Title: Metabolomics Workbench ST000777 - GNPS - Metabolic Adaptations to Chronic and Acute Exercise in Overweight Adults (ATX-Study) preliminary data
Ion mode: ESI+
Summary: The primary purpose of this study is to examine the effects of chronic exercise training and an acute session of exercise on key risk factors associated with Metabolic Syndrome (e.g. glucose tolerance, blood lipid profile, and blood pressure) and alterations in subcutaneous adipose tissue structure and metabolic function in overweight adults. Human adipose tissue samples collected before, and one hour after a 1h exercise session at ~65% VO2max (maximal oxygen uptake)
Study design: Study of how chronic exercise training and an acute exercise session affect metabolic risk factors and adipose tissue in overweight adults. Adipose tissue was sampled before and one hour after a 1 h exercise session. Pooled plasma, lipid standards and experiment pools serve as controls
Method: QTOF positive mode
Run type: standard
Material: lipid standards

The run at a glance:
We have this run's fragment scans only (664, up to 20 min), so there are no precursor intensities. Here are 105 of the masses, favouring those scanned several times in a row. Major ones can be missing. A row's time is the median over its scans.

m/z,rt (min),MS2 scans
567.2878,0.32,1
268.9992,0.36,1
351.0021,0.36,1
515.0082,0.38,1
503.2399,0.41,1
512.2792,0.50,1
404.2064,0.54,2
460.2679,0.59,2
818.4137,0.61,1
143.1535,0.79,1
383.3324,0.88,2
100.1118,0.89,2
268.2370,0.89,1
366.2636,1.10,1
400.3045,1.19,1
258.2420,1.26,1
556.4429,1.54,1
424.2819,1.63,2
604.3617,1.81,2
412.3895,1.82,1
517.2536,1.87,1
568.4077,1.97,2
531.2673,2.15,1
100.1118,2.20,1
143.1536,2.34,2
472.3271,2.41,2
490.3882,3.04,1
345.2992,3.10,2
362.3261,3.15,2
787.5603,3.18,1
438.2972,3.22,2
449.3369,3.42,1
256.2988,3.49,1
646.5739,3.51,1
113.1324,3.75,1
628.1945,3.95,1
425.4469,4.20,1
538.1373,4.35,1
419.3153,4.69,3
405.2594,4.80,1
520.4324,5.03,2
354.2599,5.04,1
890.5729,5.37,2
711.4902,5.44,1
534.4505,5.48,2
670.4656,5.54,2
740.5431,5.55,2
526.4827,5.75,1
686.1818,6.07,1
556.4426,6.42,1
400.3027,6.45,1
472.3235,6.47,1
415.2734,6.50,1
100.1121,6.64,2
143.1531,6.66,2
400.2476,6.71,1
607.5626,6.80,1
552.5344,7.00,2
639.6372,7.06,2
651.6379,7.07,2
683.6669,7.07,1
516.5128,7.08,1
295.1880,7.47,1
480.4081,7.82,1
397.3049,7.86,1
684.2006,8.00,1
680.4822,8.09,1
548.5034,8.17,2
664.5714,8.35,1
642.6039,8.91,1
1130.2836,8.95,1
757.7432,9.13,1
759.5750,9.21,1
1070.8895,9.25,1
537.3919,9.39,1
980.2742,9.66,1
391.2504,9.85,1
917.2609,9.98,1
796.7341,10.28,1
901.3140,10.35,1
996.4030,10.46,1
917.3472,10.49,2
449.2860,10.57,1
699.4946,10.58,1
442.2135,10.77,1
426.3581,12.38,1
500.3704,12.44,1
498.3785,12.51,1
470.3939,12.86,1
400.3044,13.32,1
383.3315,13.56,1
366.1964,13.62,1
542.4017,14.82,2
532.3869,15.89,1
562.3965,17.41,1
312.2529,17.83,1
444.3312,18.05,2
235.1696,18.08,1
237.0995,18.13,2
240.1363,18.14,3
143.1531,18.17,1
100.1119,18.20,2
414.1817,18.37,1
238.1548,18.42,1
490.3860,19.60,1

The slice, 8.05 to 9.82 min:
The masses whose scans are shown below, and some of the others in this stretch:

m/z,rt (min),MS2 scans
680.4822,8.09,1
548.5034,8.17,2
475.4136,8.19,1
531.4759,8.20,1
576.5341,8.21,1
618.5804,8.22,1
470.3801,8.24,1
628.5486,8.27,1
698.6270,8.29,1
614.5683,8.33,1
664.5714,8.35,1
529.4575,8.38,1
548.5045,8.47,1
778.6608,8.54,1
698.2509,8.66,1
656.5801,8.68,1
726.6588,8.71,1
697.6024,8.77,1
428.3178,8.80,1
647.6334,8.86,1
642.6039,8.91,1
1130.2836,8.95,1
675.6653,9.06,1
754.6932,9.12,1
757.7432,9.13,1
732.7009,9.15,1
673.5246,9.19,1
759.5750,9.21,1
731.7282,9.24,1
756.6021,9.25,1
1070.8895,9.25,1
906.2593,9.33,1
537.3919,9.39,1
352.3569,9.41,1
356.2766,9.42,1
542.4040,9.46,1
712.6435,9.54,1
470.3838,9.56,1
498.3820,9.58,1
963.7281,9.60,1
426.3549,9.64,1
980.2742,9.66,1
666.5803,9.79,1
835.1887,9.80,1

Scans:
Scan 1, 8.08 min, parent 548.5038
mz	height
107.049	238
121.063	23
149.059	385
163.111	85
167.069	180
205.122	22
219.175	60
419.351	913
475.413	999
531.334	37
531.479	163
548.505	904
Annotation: [M+NH4]+ of C35H62O3; probably Irganox 1076, CCCCCCCCCCCCCCCCCCOC(=O)CCc1cc(C(C)(C)C)c(O)c(C(C)(C)C)c1 or a near isomer.
Candidates for C35H62O3 [M+NH4]+, with the chance of each: 0.43 Irganox 1076, CCCCCCCCCCCCCCCCCCOC(=O)CCc1cc(C(C)(C)C)c(O)c(C(C)(C)C)c1; 0.03 octadecyl 3-(2,3-ditert-butyl-4-hydroxyphenyl)propanoate, CCCCCCCCCCCCCCCCCCOC(=O)CCc1ccc(O)c(C(C)(C)C)c1C(C)(C)C; 0.54 none of these
Peak assignments: 107.049 C7H7O+; 149.059 C9H9O2+; 163.111 C11H15O+; 219.175 C15H23O+; 419.351 C27H47O3+; 475.413 C31H55O3+ (C4H11N lost); 531.479 C35H63O3+ (NH3 lost); 548.505 precursor

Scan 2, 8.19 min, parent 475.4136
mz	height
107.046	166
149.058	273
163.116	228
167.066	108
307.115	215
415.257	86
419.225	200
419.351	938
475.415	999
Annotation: Ion formula C31H55O3+; adduct and structure open. This scan alone may not settle the call.

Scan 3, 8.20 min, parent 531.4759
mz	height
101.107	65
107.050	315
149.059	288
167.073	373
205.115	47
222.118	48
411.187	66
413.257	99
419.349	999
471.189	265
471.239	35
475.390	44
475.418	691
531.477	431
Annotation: Elutes with scan 1, and together they fit one molecule, C35H62O3, as [M+NH4]+ there and [M+H]+ here. So this ion is probably C35H63O3+.

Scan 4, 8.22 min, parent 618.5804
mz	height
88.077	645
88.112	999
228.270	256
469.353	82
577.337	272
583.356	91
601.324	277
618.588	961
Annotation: A weak lead: Cer 38:0;O2, C38H77NO3, [M+Na]+. This ion alone may not settle the call.
Peak assignments: 88.077 C4H10NO+; 88.112 C5H14N+; 228.270 C15H34N+

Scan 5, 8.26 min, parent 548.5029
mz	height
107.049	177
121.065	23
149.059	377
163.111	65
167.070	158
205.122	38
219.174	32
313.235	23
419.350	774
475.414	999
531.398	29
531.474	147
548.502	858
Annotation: [M+NH4]+ of C35H62O3; probably Irganox 1076, CCCCCCCCCCCCCCCCCCOC(=O)CCc1cc(C(C)(C)C)c(O)c(C(C)(C)C)c1 or a near isomer.
Candidates for C35H62O3 [M+NH4]+, with the chance of each: 0.43 Irganox 1076, CCCCCCCCCCCCCCCCCCOC(=O)CCc1cc(C(C)(C)C)c(O)c(C(C)(C)C)c1; 0.03 octadecyl 3-(2,3-ditert-butyl-4-hydroxyphenyl)propanoate, CCCCCCCCCCCCCCCCCCOC(=O)CCc1ccc(O)c(C(C)(C)C)c1C(C)(C)C; 0.54 none of these
Peak assignments: 107.049 C7H7O+; 149.059 C9H9O2+; 163.111 C11H15O+; 167.070 C9H11O3+; 419.350 C27H47O3+; 475.414 C31H55O3+ (C4H11N lost); 531.474 C35H63O3+ (NH3 lost); 548.502 precursor

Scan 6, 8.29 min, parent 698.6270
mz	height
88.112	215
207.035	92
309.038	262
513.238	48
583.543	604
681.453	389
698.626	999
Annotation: Best ion formula, uncertain: C42H84NO6+.
Peak assignments: 88.112 C5H14N+; 583.543 C40H71O2+; 698.626 precursor

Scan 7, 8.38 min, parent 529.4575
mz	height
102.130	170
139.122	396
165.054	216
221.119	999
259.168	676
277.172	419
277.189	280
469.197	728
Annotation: Best ion formula, uncertain: C35H61O3+. This scan alone may not settle the call.

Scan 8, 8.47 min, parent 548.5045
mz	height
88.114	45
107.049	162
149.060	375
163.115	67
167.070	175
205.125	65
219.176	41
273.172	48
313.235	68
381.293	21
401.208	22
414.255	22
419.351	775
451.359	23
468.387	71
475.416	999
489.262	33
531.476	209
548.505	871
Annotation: [M+NH4]+ of C35H62O3; probably Irganox 1076, CCCCCCCCCCCCCCCCCCOC(=O)CCc1cc(C(C)(C)C)c(O)c(C(C)(C)C)c1 or a near isomer.
Candidates for C35H62O3 [M+NH4]+, with the chance of each: 0.41 Irganox 1076, CCCCCCCCCCCCCCCCCCOC(=O)CCc1cc(C(C)(C)C)c(O)c(C(C)(C)C)c1; 0.59 none of these
Peak assignments: 107.049 C7H7O+; 149.060 C9H9O2+; 167.070 C9H11O3+; 219.176 C15H23O+; 419.351 C27H47O3+; 475.416 C31H55O3+ (C4H11N lost); 531.476 C35H63O3+ (NH3 lost); 548.505 precursor

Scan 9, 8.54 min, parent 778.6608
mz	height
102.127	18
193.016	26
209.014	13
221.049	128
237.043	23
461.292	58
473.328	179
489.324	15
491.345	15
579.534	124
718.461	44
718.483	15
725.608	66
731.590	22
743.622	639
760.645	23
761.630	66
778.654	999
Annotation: Best ion formula, uncertain: C47H88NO7+.
Peak assignments: 579.534 C37H71O4+; 725.608 C47H81O5+ (2 H2O + NH3 lost); 743.622 C47H83O6+ (H2O + NH3 lost); 761.630 C47H85O7+ (NH3 lost); 778.654 precursor

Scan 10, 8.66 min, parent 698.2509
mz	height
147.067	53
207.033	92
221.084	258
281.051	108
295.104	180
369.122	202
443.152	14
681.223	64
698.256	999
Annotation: Likely siloxane background ion.

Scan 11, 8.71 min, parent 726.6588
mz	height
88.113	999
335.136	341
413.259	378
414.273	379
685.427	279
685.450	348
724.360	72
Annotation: Ion formula C44H88NO6+; adduct and structure open. This scan alone may not settle the call.

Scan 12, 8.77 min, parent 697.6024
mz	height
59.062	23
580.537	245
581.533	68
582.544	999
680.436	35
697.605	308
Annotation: Likely inorganic or metal-containing ion.

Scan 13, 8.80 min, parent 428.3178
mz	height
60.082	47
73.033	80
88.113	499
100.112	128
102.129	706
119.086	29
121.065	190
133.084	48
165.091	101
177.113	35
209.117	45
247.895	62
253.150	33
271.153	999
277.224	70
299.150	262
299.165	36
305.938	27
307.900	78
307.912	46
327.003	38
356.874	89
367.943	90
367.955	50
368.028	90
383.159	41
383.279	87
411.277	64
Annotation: Low-mass fragments fit 102.129 C6H16N+, 100.112 C6H14N+, 88.113 C5H14N+.

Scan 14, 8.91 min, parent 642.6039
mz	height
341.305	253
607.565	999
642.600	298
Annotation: Best ion formula, uncertain: C39H80NO5+.
Peak assignments: 341.305 C21H41O3+; 607.565 C39H75O4+ (H2O + NH3 lost); 642.600 precursor

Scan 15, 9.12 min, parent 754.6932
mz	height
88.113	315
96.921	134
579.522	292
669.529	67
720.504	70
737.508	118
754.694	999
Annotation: Best ion formula, uncertain: C46H92NO6+. This scan alone may not settle the call.

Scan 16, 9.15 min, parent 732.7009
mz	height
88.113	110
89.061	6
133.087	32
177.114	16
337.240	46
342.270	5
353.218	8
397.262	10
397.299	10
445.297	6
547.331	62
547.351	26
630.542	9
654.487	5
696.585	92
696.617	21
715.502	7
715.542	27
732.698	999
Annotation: Low-mass fragments fit 133.087 C6H13O3+, 89.061 C4H9O2+, 88.113 C5H14N+.

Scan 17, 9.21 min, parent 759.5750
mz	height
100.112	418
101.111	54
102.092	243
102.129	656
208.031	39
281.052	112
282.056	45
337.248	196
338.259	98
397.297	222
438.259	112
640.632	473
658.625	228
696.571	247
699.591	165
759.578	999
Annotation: Low-mass fragments fit 102.092 C5H12NO+, 100.112 C6H14N+.

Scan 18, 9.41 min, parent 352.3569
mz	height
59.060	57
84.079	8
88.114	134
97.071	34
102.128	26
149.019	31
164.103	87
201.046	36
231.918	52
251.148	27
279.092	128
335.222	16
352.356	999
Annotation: Best ion formula, uncertain: C23H46NO+.

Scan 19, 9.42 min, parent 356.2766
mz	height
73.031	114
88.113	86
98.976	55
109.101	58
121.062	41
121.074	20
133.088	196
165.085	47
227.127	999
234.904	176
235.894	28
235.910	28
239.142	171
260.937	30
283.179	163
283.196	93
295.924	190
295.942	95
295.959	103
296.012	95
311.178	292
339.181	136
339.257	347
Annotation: Low-mass fragments fit 109.101 C8H13+, 88.113 C5H14N+.

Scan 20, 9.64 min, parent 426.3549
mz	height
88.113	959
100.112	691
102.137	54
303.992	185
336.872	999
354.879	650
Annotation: Low-mass fragments fit 100.112 C6H14N+, 88.113 C5H14N+.

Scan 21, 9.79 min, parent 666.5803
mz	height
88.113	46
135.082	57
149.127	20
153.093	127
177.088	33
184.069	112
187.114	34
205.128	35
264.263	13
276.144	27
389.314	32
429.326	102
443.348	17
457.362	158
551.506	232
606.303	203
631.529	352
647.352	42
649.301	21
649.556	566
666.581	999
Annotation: Precursor loses NH3 to 649.556. Low-mass fragments fit 88.113 C5H14N+.

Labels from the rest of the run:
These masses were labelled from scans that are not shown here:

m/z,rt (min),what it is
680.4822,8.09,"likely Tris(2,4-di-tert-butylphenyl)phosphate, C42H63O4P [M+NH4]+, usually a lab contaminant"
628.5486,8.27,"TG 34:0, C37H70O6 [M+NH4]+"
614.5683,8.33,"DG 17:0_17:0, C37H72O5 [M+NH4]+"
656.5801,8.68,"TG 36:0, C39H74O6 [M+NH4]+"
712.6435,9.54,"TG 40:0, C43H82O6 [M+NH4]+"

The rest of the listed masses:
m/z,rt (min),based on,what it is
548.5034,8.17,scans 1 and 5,"likely Irganox 1076 or an isomer, C35H62O3 [M+NH4]+, usually a lab contaminant"
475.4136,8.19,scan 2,probably C31H55O3+
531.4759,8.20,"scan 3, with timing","probably [M+H]+ of the molecule that gives 548.5034 (likely Irganox 1076 or an isomer), usually a lab contaminant"
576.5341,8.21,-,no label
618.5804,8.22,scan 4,"tentatively Cer 38:0;O2, C38H77NO3 [M+Na]+"
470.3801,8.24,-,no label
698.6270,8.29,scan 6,tentatively C42H84NO6+
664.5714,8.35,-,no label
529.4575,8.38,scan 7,tentatively C35H61O3+
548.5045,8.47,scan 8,"likely Irganox 1076 or an isomer, C35H62O3 [M+NH4]+, usually a lab contaminant"
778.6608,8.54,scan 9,tentatively C47H88NO7+
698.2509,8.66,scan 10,probably a siloxane background ion
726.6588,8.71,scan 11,probably C44H88NO6+
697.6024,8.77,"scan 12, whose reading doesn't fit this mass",no label
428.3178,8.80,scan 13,no label
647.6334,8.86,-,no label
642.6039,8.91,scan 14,tentatively C39H80NO5+
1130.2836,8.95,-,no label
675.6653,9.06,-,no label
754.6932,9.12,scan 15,tentatively C46H92NO6+
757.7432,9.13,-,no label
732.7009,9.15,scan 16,no label
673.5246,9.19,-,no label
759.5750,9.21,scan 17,no label
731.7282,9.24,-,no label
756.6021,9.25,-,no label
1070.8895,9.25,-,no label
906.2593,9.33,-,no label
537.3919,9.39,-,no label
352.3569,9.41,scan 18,tentatively C23H46NO+
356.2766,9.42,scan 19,no label
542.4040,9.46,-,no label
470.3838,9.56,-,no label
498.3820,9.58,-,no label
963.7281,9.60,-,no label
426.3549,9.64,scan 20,no label
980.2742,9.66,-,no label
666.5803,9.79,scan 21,no label
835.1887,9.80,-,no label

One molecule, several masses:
- At 8.17 min, 2 masses probably come from one molecule, likely Irganox 1076 or an isomer (C35H62O3), usually a lab contaminant: 548.5034 [M+NH4]+ and 531.4759 [M+H]+.